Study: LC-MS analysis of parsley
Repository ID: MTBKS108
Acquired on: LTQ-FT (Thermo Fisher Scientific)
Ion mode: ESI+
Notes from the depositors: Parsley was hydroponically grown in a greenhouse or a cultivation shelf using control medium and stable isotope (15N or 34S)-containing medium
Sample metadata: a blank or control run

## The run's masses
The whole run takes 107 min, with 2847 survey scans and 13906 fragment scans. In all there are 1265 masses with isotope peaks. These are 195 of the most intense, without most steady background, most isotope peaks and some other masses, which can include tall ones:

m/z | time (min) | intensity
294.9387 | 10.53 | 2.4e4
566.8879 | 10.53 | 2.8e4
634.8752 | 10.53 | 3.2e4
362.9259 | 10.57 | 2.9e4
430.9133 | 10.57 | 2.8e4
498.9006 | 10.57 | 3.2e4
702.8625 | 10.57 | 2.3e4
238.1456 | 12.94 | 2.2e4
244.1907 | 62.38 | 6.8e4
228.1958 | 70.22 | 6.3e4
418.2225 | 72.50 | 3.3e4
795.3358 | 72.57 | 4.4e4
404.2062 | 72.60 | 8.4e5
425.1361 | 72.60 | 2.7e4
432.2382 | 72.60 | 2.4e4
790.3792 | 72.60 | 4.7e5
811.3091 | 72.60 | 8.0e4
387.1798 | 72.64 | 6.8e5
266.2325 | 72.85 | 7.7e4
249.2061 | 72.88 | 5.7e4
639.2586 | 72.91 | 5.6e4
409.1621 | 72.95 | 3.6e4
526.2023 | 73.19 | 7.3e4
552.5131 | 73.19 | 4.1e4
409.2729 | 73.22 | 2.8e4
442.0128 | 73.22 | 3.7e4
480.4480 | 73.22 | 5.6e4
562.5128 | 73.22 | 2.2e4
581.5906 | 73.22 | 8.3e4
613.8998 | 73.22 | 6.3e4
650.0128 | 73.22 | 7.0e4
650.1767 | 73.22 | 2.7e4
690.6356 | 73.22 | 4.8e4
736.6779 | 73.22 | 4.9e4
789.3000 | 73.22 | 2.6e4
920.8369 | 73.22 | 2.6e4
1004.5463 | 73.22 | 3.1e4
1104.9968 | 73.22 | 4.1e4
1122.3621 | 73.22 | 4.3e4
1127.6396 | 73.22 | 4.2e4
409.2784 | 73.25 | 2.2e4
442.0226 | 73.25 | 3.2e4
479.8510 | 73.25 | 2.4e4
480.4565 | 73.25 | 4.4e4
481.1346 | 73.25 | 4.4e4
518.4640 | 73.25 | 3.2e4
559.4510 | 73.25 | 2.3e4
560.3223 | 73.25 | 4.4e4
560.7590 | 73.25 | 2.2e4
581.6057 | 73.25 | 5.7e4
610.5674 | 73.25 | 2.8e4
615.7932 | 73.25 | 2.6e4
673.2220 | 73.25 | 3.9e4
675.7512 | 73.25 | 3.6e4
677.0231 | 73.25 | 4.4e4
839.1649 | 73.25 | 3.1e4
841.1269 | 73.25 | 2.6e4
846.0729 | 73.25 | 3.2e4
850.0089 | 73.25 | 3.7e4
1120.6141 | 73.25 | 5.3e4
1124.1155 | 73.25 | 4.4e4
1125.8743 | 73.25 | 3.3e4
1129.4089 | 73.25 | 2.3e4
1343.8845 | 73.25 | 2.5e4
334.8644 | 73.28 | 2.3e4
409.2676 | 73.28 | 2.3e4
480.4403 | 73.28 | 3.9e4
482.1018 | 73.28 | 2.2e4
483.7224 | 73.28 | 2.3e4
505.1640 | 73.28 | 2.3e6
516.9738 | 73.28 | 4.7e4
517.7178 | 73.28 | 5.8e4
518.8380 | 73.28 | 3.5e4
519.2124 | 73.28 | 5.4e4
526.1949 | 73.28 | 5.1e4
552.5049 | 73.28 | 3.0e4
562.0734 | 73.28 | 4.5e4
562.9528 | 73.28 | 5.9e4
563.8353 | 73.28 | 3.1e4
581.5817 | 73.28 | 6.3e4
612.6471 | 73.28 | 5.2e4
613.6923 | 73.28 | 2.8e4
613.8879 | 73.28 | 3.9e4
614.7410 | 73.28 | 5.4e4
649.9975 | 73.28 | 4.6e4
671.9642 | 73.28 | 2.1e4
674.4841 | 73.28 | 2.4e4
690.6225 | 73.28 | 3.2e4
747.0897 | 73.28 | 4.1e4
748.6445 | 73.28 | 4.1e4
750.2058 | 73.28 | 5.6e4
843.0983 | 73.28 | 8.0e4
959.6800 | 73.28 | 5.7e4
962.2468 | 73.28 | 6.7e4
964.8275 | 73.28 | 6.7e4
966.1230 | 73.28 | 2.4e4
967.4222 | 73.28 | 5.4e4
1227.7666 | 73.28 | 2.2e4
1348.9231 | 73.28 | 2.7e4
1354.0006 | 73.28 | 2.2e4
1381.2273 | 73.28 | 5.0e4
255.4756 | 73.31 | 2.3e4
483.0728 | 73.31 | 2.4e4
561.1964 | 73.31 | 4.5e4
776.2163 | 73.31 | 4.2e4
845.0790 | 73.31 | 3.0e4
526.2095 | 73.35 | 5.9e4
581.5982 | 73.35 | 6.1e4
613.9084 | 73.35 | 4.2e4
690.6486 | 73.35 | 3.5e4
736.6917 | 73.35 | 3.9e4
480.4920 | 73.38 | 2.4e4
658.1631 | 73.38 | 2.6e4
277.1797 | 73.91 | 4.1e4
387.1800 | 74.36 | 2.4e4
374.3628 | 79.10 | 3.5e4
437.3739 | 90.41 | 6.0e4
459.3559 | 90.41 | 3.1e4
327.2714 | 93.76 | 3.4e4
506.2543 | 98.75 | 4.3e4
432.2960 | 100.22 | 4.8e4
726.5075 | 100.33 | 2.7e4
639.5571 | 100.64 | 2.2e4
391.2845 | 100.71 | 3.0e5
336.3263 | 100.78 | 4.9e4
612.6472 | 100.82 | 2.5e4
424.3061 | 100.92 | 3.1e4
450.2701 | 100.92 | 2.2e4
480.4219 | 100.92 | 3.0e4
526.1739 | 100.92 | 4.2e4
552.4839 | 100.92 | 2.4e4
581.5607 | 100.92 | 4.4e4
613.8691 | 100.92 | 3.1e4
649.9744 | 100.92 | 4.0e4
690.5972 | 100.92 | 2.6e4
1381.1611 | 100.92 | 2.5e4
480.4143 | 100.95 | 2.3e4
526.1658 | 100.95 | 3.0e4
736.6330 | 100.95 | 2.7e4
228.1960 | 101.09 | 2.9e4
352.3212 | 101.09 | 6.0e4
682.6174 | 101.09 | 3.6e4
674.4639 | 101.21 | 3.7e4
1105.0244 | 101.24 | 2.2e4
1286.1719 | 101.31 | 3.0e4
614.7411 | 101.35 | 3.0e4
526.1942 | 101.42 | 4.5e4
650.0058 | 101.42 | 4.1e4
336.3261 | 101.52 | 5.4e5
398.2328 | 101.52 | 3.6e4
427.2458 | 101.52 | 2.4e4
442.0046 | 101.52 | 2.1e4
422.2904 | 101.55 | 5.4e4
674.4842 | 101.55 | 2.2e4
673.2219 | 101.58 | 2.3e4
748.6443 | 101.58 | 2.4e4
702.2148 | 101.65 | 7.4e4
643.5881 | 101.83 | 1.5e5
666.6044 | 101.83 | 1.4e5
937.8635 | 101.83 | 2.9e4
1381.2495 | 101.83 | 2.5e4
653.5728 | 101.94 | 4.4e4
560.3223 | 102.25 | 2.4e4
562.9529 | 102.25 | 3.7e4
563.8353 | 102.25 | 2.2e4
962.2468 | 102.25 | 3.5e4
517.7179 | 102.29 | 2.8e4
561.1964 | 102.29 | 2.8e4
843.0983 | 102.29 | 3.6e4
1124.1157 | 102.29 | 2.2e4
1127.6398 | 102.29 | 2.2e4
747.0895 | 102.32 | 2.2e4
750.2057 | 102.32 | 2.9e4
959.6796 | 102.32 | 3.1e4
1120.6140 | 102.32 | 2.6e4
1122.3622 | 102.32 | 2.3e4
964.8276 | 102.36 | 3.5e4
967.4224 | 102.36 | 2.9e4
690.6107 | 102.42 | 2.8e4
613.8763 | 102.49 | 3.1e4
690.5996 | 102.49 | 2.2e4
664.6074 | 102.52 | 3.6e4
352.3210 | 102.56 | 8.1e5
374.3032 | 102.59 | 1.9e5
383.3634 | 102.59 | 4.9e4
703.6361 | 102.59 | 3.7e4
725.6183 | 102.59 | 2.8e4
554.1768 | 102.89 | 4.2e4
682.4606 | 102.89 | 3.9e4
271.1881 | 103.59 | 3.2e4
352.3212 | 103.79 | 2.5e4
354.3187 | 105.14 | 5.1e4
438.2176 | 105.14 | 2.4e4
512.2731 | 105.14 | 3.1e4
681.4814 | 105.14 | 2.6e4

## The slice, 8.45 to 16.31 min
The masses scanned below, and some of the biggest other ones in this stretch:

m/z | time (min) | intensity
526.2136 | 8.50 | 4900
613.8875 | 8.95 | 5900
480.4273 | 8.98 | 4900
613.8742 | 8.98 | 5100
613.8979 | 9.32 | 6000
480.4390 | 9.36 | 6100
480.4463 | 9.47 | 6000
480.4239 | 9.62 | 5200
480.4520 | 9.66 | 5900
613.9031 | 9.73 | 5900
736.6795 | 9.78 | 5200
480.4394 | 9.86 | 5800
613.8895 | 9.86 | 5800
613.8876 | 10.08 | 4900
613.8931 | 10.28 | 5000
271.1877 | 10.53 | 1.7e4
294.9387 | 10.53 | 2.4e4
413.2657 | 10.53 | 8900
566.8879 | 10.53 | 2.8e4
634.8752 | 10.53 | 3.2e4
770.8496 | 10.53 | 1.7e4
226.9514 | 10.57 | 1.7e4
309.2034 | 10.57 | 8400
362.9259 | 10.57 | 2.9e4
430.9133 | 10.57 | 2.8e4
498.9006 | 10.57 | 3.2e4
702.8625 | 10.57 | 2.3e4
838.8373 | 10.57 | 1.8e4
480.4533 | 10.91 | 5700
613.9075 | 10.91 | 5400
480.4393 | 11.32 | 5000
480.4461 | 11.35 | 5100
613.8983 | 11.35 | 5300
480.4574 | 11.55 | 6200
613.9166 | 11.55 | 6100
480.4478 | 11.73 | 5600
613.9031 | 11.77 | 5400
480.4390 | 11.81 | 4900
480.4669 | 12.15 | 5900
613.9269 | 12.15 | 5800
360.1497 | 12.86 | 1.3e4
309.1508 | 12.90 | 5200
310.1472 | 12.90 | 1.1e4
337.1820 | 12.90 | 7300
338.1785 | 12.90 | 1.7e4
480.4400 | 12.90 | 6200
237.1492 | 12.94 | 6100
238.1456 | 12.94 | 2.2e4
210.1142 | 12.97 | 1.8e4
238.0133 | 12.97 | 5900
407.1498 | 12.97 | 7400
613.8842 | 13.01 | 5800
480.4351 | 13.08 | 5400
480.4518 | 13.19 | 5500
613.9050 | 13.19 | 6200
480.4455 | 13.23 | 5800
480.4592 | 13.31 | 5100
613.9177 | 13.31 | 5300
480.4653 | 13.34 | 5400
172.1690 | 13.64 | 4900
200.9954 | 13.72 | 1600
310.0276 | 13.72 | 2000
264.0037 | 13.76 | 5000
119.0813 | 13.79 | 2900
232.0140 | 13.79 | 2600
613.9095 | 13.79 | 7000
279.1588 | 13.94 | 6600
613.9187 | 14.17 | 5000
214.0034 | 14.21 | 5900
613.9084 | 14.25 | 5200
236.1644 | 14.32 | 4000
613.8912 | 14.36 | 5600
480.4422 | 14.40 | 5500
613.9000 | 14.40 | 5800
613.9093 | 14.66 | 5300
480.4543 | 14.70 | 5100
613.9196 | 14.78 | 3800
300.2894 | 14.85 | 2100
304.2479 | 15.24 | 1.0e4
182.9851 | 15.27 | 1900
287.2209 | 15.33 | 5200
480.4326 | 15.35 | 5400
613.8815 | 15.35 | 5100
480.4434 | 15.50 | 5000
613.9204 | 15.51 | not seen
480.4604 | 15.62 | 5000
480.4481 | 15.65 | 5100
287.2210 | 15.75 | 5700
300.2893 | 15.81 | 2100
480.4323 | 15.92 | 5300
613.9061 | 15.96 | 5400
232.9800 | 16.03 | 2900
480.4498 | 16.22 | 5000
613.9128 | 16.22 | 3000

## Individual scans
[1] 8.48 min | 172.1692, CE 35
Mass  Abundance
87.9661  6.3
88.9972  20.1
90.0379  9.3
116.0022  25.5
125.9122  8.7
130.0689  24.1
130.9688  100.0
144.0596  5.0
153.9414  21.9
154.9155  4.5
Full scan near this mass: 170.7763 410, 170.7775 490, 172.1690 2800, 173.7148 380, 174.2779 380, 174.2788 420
Tentative composition C10H22NO+. Some main peaks are unassigned, so the spectrum may be mixed.

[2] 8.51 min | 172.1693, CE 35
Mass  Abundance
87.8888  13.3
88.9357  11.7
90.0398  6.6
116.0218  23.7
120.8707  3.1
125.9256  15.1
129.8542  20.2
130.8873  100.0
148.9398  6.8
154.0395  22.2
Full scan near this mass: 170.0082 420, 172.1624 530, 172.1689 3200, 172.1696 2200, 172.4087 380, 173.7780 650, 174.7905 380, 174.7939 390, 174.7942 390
Tentative composition C10H22NO+. A better scan would help confirm this. Some main peaks are unassigned, so the spectrum may be mixed.

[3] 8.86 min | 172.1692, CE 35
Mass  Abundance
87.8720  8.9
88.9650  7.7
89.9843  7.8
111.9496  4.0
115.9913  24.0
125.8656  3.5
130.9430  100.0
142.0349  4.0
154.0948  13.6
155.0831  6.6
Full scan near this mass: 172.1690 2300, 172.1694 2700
Tentative composition C10H22NO+. Some main peaks are unassigned, so the spectrum may be mixed.

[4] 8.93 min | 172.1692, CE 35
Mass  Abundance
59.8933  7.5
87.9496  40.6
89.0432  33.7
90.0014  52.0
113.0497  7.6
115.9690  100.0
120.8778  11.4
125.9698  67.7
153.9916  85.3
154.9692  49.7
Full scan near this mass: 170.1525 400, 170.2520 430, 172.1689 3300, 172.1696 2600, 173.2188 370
Tentative composition C10H22NO+. A better scan would help confirm this. Some main peaks are unassigned, so the spectrum may be mixed.

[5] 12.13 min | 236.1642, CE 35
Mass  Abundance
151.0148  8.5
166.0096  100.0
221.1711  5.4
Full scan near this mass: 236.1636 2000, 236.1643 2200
Tentative composition C14H22NO2+. Some main peaks are unassigned, so the spectrum may be mixed.

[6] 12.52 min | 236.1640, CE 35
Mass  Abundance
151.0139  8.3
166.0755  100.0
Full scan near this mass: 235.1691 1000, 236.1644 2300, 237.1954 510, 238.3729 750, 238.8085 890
Tentative composition C14H22NO2+. Some main peaks are unassigned, so the spectrum may be mixed.

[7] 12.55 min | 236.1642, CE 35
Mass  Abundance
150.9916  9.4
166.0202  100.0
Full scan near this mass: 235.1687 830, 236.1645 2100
Tentative composition C14H22NO2+. A better scan would help confirm this. Some main peaks are unassigned, so the spectrum may be mixed.

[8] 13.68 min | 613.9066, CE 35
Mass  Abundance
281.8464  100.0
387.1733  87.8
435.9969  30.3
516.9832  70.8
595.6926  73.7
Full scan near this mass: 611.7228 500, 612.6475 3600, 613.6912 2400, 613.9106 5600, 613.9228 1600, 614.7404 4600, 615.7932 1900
Reads as inorganic or metal-containing ion.

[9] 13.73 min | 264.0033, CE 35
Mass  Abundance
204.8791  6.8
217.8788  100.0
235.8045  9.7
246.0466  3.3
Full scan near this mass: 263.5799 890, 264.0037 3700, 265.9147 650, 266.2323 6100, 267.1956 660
Tentative composition C4H12NO8P2+. Some main peaks are unassigned, so the spectrum may be mixed.

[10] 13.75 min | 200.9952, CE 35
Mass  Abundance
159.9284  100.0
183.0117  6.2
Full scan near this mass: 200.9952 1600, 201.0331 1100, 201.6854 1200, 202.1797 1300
Reads as inorganic or metal-containing ion. The spectrum may be mixed.

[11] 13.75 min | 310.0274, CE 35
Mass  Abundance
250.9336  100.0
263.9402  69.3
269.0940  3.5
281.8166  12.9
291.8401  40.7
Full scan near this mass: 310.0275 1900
Reads as inorganic or metal-containing ion.

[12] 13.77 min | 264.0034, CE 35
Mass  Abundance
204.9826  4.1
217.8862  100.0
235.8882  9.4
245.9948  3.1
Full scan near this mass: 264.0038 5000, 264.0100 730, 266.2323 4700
Tentative composition C4H12NO8P2+. Some main peaks are unassigned, so the spectrum may be mixed.

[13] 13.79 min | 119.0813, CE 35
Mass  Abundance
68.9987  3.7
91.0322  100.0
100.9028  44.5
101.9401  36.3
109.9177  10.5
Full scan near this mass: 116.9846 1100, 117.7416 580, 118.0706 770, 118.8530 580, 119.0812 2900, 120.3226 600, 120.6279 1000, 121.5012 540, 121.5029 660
Tentative composition C4H11N2O2+. Some main peaks are unassigned, so the spectrum may be mixed.

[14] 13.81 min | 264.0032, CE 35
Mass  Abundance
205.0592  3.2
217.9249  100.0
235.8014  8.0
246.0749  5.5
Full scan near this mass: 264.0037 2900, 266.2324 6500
Tentative composition C4H12NO8P2+. Some main peaks are unassigned, so the spectrum may be mixed.

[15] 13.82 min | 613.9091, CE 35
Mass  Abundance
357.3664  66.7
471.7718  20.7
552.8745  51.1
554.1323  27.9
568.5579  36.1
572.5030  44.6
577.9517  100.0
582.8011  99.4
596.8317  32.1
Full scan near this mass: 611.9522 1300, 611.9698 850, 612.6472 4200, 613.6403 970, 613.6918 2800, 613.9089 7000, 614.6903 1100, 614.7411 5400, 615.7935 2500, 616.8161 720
Reads as inorganic or metal-containing ion.

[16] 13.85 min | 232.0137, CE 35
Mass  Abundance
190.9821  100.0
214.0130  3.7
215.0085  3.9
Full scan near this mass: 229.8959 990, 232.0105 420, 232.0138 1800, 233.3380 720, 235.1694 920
Reads as inorganic or metal-containing ion.

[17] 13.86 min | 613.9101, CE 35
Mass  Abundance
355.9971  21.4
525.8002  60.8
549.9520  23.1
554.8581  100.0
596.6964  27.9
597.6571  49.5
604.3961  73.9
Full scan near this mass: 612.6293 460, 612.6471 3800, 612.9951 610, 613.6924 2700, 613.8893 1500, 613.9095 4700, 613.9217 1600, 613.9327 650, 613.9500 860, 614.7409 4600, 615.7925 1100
Reads as inorganic or metal-containing ion. The spectrum may be mixed.

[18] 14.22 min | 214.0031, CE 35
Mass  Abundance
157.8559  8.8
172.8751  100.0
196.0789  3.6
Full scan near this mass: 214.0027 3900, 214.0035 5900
Reads as inorganic or metal-containing ion.

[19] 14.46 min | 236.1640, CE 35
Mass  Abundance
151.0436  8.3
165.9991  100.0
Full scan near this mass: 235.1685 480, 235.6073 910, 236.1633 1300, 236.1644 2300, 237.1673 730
Tentative composition C14H22NO2+. A better scan would help confirm this. Some main peaks are unassigned, so the spectrum may be mixed.

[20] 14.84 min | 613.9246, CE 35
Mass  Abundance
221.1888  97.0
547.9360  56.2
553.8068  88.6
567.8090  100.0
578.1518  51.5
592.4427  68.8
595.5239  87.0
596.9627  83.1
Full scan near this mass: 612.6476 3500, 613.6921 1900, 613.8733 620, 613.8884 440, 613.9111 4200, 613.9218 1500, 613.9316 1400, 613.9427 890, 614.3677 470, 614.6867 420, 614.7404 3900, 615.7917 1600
Reads as inorganic or metal-containing ion. The spectrum may be mixed.

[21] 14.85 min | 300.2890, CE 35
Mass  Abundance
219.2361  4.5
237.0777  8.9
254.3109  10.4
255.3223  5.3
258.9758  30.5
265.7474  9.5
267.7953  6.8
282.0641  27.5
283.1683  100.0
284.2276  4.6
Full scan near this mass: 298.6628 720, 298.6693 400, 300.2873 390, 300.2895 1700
Tentative composition C18H38NO2+. Some main peaks are unassigned, so the spectrum may be mixed.

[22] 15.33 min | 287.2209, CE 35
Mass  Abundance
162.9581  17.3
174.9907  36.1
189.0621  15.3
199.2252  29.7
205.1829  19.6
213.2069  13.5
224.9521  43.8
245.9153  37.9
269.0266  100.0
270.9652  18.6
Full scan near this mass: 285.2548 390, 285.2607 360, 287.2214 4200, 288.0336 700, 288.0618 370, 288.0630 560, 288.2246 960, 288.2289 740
Tentative composition C16H31O4+. A better scan would help confirm this. Some main peaks are unassigned, so the spectrum may be mixed.

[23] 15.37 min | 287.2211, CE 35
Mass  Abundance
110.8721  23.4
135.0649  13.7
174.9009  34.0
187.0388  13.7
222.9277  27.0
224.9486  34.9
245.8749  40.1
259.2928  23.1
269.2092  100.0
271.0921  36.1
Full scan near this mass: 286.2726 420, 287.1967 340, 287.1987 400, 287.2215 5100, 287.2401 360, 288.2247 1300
Tentative composition C16H31O4+. Some main peaks are unassigned, so the spectrum may be mixed.

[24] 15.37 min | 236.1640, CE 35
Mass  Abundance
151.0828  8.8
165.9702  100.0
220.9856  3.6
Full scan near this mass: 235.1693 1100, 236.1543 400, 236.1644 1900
Tentative composition C14H22NO2+. A better scan would help confirm this. Some main peaks are unassigned, so the spectrum may be mixed.

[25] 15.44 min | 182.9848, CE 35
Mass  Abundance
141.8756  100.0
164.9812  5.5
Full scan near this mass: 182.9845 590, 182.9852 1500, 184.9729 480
Reads as inorganic or metal-containing ion.

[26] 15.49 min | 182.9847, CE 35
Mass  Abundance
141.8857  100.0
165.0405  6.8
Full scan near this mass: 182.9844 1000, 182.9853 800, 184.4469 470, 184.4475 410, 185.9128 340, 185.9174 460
Reads as inorganic or metal-containing ion.

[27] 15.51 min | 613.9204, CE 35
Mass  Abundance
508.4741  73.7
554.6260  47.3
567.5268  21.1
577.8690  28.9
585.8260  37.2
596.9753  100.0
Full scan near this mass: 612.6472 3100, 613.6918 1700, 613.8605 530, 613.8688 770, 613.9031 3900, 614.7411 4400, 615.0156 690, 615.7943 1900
Reads as inorganic or metal-containing ion.

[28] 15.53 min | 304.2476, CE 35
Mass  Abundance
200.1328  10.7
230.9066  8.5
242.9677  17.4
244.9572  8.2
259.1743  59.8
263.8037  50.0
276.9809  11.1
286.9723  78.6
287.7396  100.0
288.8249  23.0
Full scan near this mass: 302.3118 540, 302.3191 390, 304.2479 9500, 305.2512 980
Tentative composition C16H34NO4+. This ion alone may not settle the call. Some main peaks are unassigned, so the spectrum may be mixed.

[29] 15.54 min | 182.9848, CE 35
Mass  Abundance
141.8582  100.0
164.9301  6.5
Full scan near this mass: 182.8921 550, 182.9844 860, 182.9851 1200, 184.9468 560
Reads as inorganic or metal-containing ion. The spectrum may be mixed.

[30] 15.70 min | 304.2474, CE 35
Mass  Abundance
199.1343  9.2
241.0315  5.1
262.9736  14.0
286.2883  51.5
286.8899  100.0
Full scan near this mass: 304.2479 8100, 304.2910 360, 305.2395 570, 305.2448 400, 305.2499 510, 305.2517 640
Tentative composition C16H34NO4+. This ion alone may not settle the call. Some main peaks are unassigned, so the spectrum may be mixed.

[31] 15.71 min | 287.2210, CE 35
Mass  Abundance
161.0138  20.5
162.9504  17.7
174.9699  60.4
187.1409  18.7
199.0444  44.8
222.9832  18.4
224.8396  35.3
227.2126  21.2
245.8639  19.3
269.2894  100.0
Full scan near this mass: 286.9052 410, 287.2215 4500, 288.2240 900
Tentative composition C16H31O4+. A better scan would help confirm this. Some main peaks are unassigned, so the spectrum may be mixed.

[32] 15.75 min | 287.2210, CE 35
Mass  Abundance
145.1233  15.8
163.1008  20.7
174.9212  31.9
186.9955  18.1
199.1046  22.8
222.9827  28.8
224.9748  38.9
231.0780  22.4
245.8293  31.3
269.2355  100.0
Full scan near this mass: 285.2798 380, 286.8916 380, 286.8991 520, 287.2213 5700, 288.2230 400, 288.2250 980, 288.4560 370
Tentative composition C16H31O4+. A better scan would help confirm this. Some main peaks are unassigned, so the spectrum may be mixed.

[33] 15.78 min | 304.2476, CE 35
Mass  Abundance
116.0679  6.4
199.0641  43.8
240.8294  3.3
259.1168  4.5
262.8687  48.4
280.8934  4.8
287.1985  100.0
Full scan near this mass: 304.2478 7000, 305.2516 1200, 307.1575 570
Tentative composition C16H34NO4+. This ion alone may not settle the call. Some main peaks are unassigned, so the spectrum may be mixed.

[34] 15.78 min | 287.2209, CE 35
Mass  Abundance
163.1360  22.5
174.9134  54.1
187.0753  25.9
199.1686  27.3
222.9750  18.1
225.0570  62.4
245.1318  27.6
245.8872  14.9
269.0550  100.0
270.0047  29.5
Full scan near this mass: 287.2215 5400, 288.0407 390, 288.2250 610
Tentative composition C16H31O4+. A better scan would help confirm this. Some main peaks are unassigned, so the spectrum may be mixed.

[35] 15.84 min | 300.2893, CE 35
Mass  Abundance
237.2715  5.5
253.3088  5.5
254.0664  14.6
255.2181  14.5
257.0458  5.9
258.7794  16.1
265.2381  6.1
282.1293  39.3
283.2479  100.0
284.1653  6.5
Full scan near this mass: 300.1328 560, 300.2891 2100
Tentative composition C18H38NO2+.

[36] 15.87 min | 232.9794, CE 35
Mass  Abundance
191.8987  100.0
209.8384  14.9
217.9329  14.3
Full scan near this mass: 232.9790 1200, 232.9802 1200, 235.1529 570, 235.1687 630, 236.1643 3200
Reads as inorganic or metal-containing ion.

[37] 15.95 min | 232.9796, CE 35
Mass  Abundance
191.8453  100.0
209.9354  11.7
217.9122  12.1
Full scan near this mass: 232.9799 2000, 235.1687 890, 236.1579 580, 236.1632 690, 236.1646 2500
Reads as inorganic or metal-containing ion. A better scan would help confirm this.

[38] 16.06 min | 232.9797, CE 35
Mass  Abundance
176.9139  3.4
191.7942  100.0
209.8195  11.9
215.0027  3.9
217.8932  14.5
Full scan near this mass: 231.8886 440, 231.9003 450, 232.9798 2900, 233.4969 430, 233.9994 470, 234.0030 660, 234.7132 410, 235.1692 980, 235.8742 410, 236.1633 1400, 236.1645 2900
Reads as inorganic or metal-containing ion. A better scan would help confirm this.

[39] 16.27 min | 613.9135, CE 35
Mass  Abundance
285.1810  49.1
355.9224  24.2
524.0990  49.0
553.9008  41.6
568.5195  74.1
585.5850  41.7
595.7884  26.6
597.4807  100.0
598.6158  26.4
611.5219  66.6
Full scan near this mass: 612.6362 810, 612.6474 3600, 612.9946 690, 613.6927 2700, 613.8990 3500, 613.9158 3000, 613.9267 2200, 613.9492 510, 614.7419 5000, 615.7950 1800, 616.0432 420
Reads as inorganic or metal-containing ion. The spectrum may be mixed.

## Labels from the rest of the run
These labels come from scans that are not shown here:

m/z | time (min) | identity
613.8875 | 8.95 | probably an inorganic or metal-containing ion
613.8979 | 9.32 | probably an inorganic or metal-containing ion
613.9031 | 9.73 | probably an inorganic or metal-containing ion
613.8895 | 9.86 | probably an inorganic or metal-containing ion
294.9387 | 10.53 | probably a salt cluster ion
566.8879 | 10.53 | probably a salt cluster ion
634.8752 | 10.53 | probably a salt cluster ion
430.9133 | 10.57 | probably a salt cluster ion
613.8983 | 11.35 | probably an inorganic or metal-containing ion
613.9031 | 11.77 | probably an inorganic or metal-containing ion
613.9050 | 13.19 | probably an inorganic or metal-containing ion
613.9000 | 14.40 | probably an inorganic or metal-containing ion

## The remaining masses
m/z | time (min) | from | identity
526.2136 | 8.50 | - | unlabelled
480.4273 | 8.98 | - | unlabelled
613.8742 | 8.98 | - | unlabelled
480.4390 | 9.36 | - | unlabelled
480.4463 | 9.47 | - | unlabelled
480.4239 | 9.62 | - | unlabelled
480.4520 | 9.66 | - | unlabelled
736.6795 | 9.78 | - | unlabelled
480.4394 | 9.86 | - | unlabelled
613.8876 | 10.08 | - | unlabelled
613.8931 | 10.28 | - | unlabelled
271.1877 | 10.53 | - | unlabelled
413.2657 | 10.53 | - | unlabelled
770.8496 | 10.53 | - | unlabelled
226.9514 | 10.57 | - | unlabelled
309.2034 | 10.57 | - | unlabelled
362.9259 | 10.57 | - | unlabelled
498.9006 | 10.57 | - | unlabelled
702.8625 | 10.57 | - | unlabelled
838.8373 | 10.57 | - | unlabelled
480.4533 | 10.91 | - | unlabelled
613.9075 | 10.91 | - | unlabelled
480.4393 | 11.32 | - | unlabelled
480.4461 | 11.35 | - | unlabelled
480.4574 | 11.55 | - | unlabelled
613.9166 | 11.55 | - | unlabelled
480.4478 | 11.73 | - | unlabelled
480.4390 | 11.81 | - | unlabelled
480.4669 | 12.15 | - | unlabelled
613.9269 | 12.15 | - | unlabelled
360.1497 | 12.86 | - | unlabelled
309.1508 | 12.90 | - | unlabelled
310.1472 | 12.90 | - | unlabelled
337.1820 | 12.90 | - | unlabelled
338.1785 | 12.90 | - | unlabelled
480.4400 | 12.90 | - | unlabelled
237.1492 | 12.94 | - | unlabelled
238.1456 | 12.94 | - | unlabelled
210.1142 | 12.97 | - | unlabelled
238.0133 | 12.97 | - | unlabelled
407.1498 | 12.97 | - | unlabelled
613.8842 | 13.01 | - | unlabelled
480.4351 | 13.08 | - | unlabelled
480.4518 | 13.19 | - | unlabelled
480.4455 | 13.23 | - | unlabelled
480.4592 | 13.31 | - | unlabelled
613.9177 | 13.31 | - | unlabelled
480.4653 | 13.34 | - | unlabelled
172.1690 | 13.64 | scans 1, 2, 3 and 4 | tentatively C10H22NO+ (the spectrum may be mixed)
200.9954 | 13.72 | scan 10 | probably an inorganic or metal-containing ion
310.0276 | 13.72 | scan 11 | probably an inorganic or metal-containing ion
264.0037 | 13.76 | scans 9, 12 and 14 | tentatively C4H12NO8P2+ (the spectrum may be mixed)
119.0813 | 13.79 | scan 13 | tentatively C4H11N2O2+ (the spectrum may be mixed)
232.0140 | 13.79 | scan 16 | probably an inorganic or metal-containing ion
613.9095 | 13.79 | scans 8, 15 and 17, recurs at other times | probably an inorganic or metal-containing ion (perhaps background, or a peak's tail)
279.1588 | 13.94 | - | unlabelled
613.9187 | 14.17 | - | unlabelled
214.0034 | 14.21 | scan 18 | probably an inorganic or metal-containing ion
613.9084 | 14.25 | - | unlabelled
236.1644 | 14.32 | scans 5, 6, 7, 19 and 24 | tentatively C14H22NO2+ (the spectrum may be mixed)
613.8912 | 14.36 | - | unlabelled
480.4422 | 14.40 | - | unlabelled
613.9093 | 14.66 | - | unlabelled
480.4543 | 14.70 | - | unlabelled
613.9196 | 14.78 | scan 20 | probably an inorganic or metal-containing ion
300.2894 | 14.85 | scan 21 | tentatively C18H38NO2+ (the spectrum may be mixed)
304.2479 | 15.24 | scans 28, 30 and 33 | tentatively C16H34NO4+ (the spectrum may be mixed)
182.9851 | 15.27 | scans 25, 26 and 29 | probably an inorganic or metal-containing ion
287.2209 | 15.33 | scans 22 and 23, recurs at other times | tentatively C16H31O4+ (the spectrum may be mixed) (perhaps background, or a peak's tail)
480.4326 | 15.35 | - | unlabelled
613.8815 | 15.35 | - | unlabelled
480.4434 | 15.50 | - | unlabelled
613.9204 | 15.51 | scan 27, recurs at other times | probably an inorganic or metal-containing ion (not in the survey scan, so doubtful) (perhaps background, or a peak's tail)
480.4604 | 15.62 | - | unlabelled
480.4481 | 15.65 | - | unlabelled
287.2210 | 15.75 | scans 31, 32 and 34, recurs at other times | tentatively C16H31O4+ (the spectrum may be mixed) (perhaps background, or a peak's tail)
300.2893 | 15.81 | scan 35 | tentatively C18H38NO2+
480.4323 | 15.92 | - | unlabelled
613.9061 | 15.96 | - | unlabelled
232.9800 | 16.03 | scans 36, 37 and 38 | probably an inorganic or metal-containing ion
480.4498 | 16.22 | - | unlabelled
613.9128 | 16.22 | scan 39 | probably an inorganic or metal-containing ion